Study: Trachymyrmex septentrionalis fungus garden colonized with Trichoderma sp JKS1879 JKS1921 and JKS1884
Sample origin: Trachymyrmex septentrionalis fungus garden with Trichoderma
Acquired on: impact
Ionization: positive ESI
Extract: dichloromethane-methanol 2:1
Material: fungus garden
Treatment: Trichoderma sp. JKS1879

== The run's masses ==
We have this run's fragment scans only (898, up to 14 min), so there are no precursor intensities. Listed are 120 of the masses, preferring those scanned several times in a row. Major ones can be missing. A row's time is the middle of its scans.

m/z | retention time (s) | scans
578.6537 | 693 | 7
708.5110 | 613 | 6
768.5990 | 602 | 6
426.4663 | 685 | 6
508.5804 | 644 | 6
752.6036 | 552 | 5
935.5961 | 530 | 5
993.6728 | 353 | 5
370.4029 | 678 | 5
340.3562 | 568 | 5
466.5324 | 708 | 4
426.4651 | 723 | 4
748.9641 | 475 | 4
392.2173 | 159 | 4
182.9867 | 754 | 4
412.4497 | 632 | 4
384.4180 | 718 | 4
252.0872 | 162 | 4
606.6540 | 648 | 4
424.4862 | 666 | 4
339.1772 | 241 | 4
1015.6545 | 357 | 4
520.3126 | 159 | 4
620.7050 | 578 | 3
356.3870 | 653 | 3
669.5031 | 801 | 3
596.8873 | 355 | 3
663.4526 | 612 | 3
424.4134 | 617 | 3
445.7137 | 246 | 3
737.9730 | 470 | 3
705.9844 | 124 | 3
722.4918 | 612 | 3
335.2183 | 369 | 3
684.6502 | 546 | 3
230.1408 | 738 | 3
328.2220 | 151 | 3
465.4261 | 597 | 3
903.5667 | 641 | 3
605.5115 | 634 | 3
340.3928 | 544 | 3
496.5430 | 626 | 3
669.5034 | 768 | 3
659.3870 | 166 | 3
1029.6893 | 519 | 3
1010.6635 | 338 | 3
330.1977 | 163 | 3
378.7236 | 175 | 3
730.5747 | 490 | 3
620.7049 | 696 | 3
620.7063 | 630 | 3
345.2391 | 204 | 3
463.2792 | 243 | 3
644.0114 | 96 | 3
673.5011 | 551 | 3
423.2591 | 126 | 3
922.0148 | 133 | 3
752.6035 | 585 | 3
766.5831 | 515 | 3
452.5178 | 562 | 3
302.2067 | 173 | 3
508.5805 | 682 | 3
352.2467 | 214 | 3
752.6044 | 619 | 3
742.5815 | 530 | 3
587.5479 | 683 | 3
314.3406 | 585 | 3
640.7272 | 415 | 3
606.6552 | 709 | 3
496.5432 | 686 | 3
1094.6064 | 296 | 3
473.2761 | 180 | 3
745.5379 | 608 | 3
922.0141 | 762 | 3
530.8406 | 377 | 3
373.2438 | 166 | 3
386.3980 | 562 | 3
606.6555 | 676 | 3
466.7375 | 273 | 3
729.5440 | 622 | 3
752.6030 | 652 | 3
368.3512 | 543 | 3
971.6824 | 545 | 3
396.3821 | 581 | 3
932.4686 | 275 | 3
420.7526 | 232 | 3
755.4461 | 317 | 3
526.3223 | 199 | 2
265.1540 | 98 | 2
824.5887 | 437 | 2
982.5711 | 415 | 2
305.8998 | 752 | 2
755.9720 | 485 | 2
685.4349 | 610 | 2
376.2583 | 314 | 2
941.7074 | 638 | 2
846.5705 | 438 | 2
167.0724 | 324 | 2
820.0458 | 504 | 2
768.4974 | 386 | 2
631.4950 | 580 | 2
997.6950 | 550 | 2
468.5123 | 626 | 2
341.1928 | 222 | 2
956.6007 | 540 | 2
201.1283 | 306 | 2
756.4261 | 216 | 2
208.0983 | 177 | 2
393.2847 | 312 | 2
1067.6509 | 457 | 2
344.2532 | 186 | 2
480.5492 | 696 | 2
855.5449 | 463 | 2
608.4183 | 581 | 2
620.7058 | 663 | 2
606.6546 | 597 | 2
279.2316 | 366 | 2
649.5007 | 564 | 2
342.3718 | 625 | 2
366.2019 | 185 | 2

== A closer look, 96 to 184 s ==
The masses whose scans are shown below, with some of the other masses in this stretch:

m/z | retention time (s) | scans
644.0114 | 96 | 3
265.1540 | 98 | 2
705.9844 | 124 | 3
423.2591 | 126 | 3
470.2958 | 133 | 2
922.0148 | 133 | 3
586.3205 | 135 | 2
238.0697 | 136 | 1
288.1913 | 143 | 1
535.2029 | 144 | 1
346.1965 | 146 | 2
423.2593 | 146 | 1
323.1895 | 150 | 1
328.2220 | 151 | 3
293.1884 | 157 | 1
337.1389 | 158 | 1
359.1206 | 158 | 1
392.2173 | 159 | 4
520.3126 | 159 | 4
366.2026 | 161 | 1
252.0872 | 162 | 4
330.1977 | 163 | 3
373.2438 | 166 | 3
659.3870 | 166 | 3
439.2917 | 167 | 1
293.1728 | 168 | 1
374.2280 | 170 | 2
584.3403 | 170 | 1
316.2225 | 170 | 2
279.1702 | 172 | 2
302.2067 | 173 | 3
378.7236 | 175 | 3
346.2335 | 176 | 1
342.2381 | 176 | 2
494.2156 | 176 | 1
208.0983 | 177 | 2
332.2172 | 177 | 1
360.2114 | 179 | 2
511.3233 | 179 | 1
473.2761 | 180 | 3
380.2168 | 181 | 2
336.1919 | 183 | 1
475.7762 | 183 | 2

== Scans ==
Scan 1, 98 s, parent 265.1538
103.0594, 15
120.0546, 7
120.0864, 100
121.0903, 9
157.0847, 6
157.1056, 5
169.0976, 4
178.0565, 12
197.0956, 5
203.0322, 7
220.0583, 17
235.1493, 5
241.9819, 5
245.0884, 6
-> The ion is C14H21N2O3+. Some main peaks are unassigned, so the spectrum may be mixed.

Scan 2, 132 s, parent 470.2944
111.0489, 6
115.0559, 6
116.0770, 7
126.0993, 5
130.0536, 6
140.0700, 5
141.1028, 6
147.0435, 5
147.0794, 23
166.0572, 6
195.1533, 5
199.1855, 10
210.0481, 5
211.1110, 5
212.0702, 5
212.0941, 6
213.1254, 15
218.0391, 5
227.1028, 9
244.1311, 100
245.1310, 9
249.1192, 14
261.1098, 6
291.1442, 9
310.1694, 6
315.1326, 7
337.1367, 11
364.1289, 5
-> Tentative composition C21H44NO10+. This spectrum alone may not be enough to confirm it.
Peaks:
315.1326 C11H23O10+
212.0941 C10H14NO4+
212.0702 C13H10NO2+
115.0559 C9H7+

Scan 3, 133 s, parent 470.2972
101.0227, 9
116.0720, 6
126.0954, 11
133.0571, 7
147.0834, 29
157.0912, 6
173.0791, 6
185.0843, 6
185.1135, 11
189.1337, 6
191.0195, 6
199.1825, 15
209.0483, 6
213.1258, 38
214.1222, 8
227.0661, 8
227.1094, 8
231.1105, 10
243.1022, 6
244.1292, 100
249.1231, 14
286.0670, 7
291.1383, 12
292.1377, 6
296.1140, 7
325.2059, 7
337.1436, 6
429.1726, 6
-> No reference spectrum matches. No confident formula. Small ions: 116.0720 C5H10NO2+.

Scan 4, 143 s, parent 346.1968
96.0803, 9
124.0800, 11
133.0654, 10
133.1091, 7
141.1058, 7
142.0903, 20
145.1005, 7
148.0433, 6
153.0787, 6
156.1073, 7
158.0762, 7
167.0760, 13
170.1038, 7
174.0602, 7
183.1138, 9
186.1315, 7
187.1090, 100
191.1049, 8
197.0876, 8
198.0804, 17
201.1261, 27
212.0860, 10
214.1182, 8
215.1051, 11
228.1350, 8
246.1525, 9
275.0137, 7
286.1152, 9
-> Likely formula C15H27N3O6 ([M+H]+, ion C15H28N3O6+). A better scan would help confirm this.
Peaks:
228.1350 C10H18N3O3+
215.1051 C9H15N2O4+
214.1182 C9H16N3O3+
201.1261 C12H15N3+•
198.0804 C12H10N2O+•
191.1049 C7H15N2O4+
187.1090 C8H15N2O3+
183.1138 C9H15N2O2+
133.0654 C9H9O+
96.0803 C6H10N+
Possible structures for C15H27N3O6 [M+H]+ (probability):
0.23 Leu-Asp-Val, CC(C)CC(N)C(=O)NC(CC(=O)O)C(=O)NC(C(=O)O)C(C)C
0.05 Asp-Ile-Val, CCC(C)C(NC(=O)C(N)CC(=O)O)C(=O)NC(C(=O)O)C(C)C
0.05 Asp-Leu-Val, CC(C)CC(NC(=O)C(N)CC(=O)O)C(=O)NC(C(=O)O)C(C)C
0.03 Asp-Val-Leu, CC(C)CC(NC(=O)C(NC(=O)C(N)CC(=O)O)C(C)C)C(=O)O
0.03 Asp-Val-Ile, CCC(C)C(NC(=O)C(NC(=O)C(N)CC(=O)O)C(C)C)C(=O)O
0.61 something else

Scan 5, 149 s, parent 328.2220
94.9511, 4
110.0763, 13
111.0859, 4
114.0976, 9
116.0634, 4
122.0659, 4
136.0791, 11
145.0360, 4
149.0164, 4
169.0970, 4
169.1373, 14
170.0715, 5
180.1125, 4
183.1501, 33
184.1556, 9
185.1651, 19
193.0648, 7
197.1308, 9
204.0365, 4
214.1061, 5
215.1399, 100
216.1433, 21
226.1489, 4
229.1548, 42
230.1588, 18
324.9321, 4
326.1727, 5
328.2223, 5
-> Likely formula C16H29N3O4 ([M+H]+, ion C16H30N3O4+).
Peaks:
328.2223 C16H30N3O4+ precursor
229.1548 C11H21N2O3+
215.1399 C10H19N2O3+
197.1308 C10H17N2O2+
185.1651 C10H21N2O+
183.1501 C10H19N2O+
170.0715 C10H8N3+
Possible structures for C16H29N3O4 [M+H]+ (probability):
0.05 Diprotin B, CC(C)CC(NC(=O)C1CCCN1C(=O)C(N)C(C)C)C(=O)O
0.04 CCC(C)C(NC(=O)C1CCCN1C(=O)C(N)C(C)C)C(=O)O
0.04 Ile-Pro-Val, CCC(C)C(N)C(=O)N1CCCC1C(=O)NC(C(=O)O)C(C)C
0.03 Leu-Pro-Val, CC(C)CC(N)C(=O)N1CCCC1C(=O)NC(C(=O)O)C(C)C
0.84 something else

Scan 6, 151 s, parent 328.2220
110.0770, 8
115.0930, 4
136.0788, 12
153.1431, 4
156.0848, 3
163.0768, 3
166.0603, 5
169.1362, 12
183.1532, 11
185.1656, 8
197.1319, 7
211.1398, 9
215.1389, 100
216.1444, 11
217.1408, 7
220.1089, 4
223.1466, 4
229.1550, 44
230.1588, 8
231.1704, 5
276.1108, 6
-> Likely formula C16H29N3O4 ([M+H]+, ion C16H30N3O4+). A better scan would help confirm this.
Peaks:
231.1704 C11H23N2O3+
229.1550 C11H21N2O3+
223.1466 C12H19N2O2+
215.1389 C10H19N2O3+
185.1656 C10H21N2O+
Possible structures for C16H29N3O4 [M+H]+ (probability):
0.04 Diprotin B, CC(C)CC(NC(=O)C1CCCN1C(=O)C(N)C(C)C)C(=O)O
0.04 CCC(C)C(NC(=O)C1CCCN1C(=O)C(N)C(C)C)C(=O)O
0.03 Ile-Pro-Val, CCC(C)C(N)C(=O)N1CCCC1C(=O)NC(C(=O)O)C(C)C
0.89 something else

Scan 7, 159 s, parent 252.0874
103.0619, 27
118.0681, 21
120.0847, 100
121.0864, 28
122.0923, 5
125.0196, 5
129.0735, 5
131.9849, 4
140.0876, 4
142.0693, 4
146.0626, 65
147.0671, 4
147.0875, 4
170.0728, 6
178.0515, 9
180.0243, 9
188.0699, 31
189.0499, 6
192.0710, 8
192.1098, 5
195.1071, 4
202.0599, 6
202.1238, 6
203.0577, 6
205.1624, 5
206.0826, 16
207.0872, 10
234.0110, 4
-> Tentative composition C12H14NO5+. A better scan would help confirm this. Some main peaks are unassigned, so the spectrum may be mixed.

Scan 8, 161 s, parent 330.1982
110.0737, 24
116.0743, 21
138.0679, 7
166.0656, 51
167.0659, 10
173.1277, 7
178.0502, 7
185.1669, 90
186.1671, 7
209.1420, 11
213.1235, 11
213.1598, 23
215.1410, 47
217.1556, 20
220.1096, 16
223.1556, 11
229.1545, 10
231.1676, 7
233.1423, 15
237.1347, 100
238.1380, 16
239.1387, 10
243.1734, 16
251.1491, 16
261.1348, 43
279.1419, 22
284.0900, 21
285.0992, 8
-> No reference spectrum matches. No confident formula. Precursor loses C3H9NO2 to 239.1387.

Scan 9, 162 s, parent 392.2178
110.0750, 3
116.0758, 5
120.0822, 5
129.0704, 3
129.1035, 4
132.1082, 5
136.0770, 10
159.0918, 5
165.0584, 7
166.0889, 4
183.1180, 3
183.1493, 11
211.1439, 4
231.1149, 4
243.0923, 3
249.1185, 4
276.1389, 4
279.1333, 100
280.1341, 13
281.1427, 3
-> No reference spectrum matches. Ranked ion formulas (unconfirmed): C20H30N3O5+ 0.12. Small ions: 120.0822 C8H10N+.

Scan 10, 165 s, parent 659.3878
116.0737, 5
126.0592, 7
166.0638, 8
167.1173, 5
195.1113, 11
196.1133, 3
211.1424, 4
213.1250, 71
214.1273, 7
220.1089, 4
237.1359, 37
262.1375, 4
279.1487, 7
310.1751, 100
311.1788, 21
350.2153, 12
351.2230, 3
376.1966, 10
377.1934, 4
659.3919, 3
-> [M+H]+ of C32H50N8O7; a weak lead is CC(C)CC(NC(=O)C(Cc1cnc[nH]1)NC(=O)C(N)C(C)C)C(=O)N1CCCC1C(=O)N1CCCC1C(=O)N1CCCC1C(=O)O or something close to it. Likely class: Polypeptides.
Peaks:
659.3919 C32H51N8O7+ precursor
376.1966 C13H26N7O6+
310.1751 C10H24N5O6+
220.1089 C11H14N3O2+
213.1250 C10H17N2O3+
Possible structures for C32H50N8O7 [M+H]+ (probability):
0.34 CC(C)CC(NC(=O)C(Cc1cnc[nH]1)NC(=O)C(N)C(C)C)C(=O)N1CCCC1C(=O)N1CCCC1C(=O)N1CCCC1C(=O)O
0.05 CCC(C)C(NC(=O)C(Cc1cnc[nH]1)NC(=O)C(N)C(C)C)C(=O)N1CCCC1C(=O)N1CCCC1C(=O)N1CCCC1C(=O)O (in silico)
0.61 something else

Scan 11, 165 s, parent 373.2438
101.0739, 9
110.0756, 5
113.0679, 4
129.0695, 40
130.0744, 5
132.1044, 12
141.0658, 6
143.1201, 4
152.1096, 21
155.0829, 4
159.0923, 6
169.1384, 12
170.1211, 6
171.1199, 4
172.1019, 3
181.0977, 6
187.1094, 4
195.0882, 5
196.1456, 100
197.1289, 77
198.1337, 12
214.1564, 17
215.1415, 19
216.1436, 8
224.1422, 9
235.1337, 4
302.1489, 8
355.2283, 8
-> [M+H]+ of C17H32N4O5; a weak lead is Gln-Ile-Leu, CCC(C)C(NC(=O)C(N)CCC(N)=O)C(=O)NC(CC(C)C)C(=O)O or something close to it.
Peaks:
215.1415 C10H19N2O3+
214.1564 C10H20N3O2+
197.1289 C10H17N2O2+
196.1456 C10H18N3O+
195.0882 C8H11N4O2+
181.0977 C9H13N2O2+
159.0923 C10H11N2+
155.0829 C7H11N2O2+
141.0658 C6H9N2O2+
129.0695 C10H9+

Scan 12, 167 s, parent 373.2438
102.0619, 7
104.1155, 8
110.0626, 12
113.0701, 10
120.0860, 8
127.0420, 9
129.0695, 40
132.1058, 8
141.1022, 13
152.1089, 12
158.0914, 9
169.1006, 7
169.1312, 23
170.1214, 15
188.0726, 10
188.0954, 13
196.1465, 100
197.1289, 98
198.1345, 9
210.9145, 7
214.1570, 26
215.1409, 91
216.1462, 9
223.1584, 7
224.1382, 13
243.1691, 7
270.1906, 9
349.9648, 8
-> Likely formula C17H32N4O5 ([M+H]+, ion C17H33N4O5+). A better scan would help confirm this.
Peaks:
215.1409 C10H19N2O3+
214.1570 C10H20N3O2+
197.1289 C10H17N2O2+
196.1465 C10H18N3O+
188.0954 C11H12N2O+•
188.0726 C11H10NO2+
152.1089 C9H14NO+
141.1022 C7H13N2O+
129.0695 C10H9+

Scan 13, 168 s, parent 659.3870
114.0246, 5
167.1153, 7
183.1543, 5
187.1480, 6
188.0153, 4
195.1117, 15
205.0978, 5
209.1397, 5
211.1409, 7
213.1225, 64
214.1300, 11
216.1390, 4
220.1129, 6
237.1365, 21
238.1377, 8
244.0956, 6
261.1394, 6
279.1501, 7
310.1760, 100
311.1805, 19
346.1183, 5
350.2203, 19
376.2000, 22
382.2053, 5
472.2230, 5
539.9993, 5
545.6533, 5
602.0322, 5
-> [M+H]+ of C32H50N8O7; a weak lead is CC(C)CC(NC(=O)C(Cc1cnc[nH]1)NC(=O)C(N)C(C)C)C(=O)N1CCCC1C(=O)N1CCCC1C(=O)N1CCCC1C(=O)O or something close to it.
Peaks:
472.2230 C23H30N5O6+
376.2000 C18H26N5O4+
279.1501 C18H19N2O+
261.1394 C18H17N2+
237.1365 C11H17N4O2+
220.1129 C16H14N+
216.1390 C14H18NO+
214.1300 C8H16N5O2+
205.0978 C11H13N2O2+
187.1480 C14H19+
167.1153 C4H15N4O3+
Possible structures for C32H50N8O7 [M+H]+ (probability):
0.34 CC(C)CC(NC(=O)C(Cc1cnc[nH]1)NC(=O)C(N)C(C)C)C(=O)N1CCCC1C(=O)N1CCCC1C(=O)N1CCCC1C(=O)O
0.05 CCC(C)C(NC(=O)C(Cc1cnc[nH]1)NC(=O)C(N)C(C)C)C(=O)N1CCCC1C(=O)N1CCCC1C(=O)N1CCCC1C(=O)O (in silico)
0.61 something else

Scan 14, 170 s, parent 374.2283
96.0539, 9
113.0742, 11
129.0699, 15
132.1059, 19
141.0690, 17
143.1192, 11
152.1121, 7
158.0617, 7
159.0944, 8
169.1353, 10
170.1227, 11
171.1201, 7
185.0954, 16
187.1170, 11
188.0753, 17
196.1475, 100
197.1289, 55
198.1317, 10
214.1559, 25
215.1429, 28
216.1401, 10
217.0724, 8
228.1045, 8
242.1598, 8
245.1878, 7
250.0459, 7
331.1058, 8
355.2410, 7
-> Likely formula C17H31N3O6 ([M+H]+, ion C17H32N3O6+). A better scan would help confirm this.
Peaks:
245.1878 C12H25N2O3+
228.1045 C14H14NO2+
217.0724 C9H13O6+
216.1401 C14H18NO+
215.1429 C15H19O+
214.1559 C10H20N3O2+
197.1289 C10H17N2O2+
185.0954 C11H11N3+•
169.1353 C9H17N2O+
158.0617 C10H8NO+
143.1192 C7H15N2O+
129.0699 C10H9+

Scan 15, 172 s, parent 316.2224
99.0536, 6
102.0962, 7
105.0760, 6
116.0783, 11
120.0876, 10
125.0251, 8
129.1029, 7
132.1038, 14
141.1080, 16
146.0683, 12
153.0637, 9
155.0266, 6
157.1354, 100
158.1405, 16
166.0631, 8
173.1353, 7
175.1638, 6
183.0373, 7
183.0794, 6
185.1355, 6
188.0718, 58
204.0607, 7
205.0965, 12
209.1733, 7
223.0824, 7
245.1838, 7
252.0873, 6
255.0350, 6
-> Likely formula C15H29N3O4 ([M+H]+, ion C15H30N3O4+).
Peaks:
157.1354 C8H17N2O+
132.1038 C6H14NO2+
129.1029 C6H13N2O+
125.0251 C6H5O3+
Possible structures for C15H29N3O4 [M+H]+ (probability):
0.20 Ala-Leu-Leu, CC(C)CC(NC(=O)C(CC(C)C)NC(=O)C(C)N)C(=O)O
0.10 Ala-Leu-Ile, CCC(C)C(NC(=O)C(CC(C)C)NC(=O)C(C)N)C(=O)O
0.09 Ala-Ile-Ile, CCC(C)C(NC(=O)C(NC(=O)C(C)N)C(C)CC)C(=O)O
0.07 Ala-Ile-Leu, CCC(C)C(NC(=O)C(C)N)C(=O)NC(CC(C)C)C(=O)O
0.54 something else

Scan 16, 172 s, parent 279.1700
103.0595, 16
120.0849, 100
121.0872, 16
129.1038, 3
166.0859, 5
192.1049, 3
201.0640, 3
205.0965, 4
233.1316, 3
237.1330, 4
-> The ion is C15H23N2O3+. A better scan would help confirm this. Some main peaks are unassigned, so the spectrum may be mixed.

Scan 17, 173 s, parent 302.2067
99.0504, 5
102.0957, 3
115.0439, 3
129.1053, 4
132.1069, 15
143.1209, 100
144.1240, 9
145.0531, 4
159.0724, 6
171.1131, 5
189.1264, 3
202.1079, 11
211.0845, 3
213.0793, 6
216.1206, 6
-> Likely formula C14H27N3O4 ([M+H]+, ion C14H28N3O4+). Some main peaks are unassigned, so the spectrum may be mixed.

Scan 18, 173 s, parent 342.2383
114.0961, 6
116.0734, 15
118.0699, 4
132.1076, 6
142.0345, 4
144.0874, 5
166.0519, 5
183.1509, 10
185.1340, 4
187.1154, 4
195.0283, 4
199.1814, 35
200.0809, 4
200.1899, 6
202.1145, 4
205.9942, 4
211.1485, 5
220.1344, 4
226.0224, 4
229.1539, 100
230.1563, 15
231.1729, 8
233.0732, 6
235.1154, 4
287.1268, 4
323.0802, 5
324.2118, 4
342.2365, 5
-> The ion is C17H32N3O4+.

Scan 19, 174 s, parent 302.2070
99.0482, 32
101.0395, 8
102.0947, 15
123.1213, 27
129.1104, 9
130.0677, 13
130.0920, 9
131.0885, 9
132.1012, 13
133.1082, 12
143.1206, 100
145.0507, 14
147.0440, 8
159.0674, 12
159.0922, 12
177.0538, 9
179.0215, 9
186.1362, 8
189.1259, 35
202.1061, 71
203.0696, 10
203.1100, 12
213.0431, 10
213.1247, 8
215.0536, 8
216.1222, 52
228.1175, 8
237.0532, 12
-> Tentative composition C14H28N3O4+. A better scan would help confirm this. Some main peaks are unassigned, so the spectrum may be mixed.

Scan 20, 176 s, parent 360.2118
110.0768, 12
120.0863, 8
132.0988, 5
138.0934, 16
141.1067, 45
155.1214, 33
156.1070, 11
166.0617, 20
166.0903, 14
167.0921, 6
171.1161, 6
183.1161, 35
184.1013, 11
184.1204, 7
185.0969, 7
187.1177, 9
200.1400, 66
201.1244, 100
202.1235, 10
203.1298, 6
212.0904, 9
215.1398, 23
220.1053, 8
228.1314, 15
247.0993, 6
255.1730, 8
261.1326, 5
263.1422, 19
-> Tentative composition C16H30N3O6+.
Peaks:
263.1422 C14H19N2O3+
255.1730 C13H23N2O3+
215.1398 C10H19N2O3+
212.0904 C5H14N3O6+
202.1235 C13H16NO+
201.1244 C9H17N2O3+
200.1400 C9H18N3O2+
185.0969 C13H13O+
184.1013 C12H12N2+•
166.0617 C7H8N3O2+
Possible structures for C16H29N3O6 [M+H]+ (probability):
0.18 Asp-Ile-Leu, CCC(C)C(NC(=O)C(N)CC(=O)O)C(=O)NC(CC(C)C)C(=O)O
0.11 Asp-Ile-Ile, CCC(C)C(NC(=O)C(NC(=O)C(N)CC(=O)O)C(C)CC)C(=O)O
0.09 Asp-Leu-Leu, CC(C)CC(NC(=O)C(CC(C)C)NC(=O)C(N)CC(=O)O)C(=O)O
0.04 Asp-Leu-Ile, CCC(C)C(NC(=O)C(CC(C)C)NC(=O)C(N)CC(=O)O)C(=O)O
0.58 something else

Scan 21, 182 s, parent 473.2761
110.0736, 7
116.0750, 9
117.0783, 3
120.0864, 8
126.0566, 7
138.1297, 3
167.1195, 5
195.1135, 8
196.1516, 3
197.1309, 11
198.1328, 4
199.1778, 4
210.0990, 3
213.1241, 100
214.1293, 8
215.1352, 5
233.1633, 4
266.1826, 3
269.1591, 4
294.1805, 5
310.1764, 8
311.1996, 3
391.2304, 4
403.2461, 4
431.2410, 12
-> Likely formula C25H36N4O5 ([M+H]+, ion C25H37N4O5+). Likely class: Polypeptides. A better scan would help confirm this.
Peaks:
431.2410 C23H33N3O5+•
310.1764 C15H24N3O4+
294.1805 C15H24N3O3+
213.1241 C10H17N2O3+
197.1309 C10H17N2O2+
195.1135 C10H15N2O2+
167.1195 C9H15N2O+
126.0566 C6H8NO2+
Possible structures for C25H36N4O5 [M+H]+ (probability):
0.10 Ile-Phe-Pro-Pro, CCC(C)C(N)C(=O)NC(Cc1ccccc1)C(=O)N1CCCC1C(=O)N1CCCC1C(=O)O
0.10 CCC(C)C(NC(=O)C(N)Cc1ccccc1)C(=O)N1CCCC1C(=O)N1CCCC1C(=O)O (in silico)
0.09 CC(C)CC(NC(=O)C(N)Cc1ccccc1)C(=O)N1CCCC1C(=O)N1CCCC1C(=O)O (in silico)
0.71 something else

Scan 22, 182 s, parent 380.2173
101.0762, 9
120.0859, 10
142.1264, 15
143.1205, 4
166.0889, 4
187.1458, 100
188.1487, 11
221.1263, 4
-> Likely formula C19H29N3O5 ([M+H]+, ion C19H30N3O5+).
Peaks:
187.1458 C9H19N2O2+
Possible structures for C19H29N3O5 [M+H]+ (probability):
0.12 Thr-Leu-Phe, CC(C)CC(NC(=O)C(N)C(C)O)C(=O)NC(Cc1ccccc1)C(=O)O
0.11 Thr-Ile-Phe, CCC(C)C(NC(=O)C(N)C(C)O)C(=O)NC(Cc1ccccc1)C(=O)O
0.77 something else

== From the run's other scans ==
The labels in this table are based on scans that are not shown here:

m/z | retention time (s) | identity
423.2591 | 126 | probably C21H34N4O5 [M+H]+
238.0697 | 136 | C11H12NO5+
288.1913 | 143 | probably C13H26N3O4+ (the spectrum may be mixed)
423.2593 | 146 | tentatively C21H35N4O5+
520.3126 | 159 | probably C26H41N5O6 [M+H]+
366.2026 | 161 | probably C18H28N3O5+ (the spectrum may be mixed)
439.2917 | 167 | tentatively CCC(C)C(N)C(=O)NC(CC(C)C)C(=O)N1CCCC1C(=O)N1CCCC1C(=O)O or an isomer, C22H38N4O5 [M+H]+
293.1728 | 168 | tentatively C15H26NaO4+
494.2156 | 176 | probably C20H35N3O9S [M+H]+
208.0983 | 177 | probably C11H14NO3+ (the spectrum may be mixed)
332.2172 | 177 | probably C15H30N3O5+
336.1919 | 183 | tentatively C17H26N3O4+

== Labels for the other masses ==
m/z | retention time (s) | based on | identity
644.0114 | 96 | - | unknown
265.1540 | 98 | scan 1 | probably C14H21N2O3+ (the spectrum may be mixed)
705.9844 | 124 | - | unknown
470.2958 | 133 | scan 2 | tentatively C21H44NO10+
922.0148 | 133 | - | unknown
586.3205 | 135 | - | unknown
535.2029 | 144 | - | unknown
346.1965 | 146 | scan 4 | probably C15H27N3O6 [M+H]+
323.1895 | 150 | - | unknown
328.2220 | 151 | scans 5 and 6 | probably C16H29N3O4 [M+H]+
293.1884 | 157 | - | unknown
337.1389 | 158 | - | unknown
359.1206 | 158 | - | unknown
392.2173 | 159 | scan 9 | unknown
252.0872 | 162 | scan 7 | tentatively C12H14NO5+ (the spectrum may be mixed)
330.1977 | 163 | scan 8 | unknown
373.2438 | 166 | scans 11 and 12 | tentatively Gln-Ile-Leu or an isomer, C17H32N4O5 [M+H]+
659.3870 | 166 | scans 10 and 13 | tentatively CC(C)CC(NC(=O)C(Cc1cnc[nH]1)NC(=O)C(N)C(C)C)C(=O)N1CCCC1C(=O)N1CCCC1C(=O)N1CCCC1C(=O)O or an isomer, C32H50N8O7 [M+H]+
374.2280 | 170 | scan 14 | probably C17H31N3O6 [M+H]+
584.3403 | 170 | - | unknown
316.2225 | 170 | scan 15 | probably C15H29N3O4 [M+H]+
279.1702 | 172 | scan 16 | probably C15H23N2O3+ (the spectrum may be mixed)
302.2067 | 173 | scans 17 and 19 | probably C14H27N3O4 [M+H]+ (the spectrum may be mixed)
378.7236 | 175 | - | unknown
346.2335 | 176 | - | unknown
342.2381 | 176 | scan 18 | probably C17H32N3O4+
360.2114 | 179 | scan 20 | tentatively C16H30N3O6+
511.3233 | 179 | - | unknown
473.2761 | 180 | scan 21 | probably C25H36N4O5 [M+H]+
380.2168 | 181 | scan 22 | probably C19H29N3O5 [M+H]+
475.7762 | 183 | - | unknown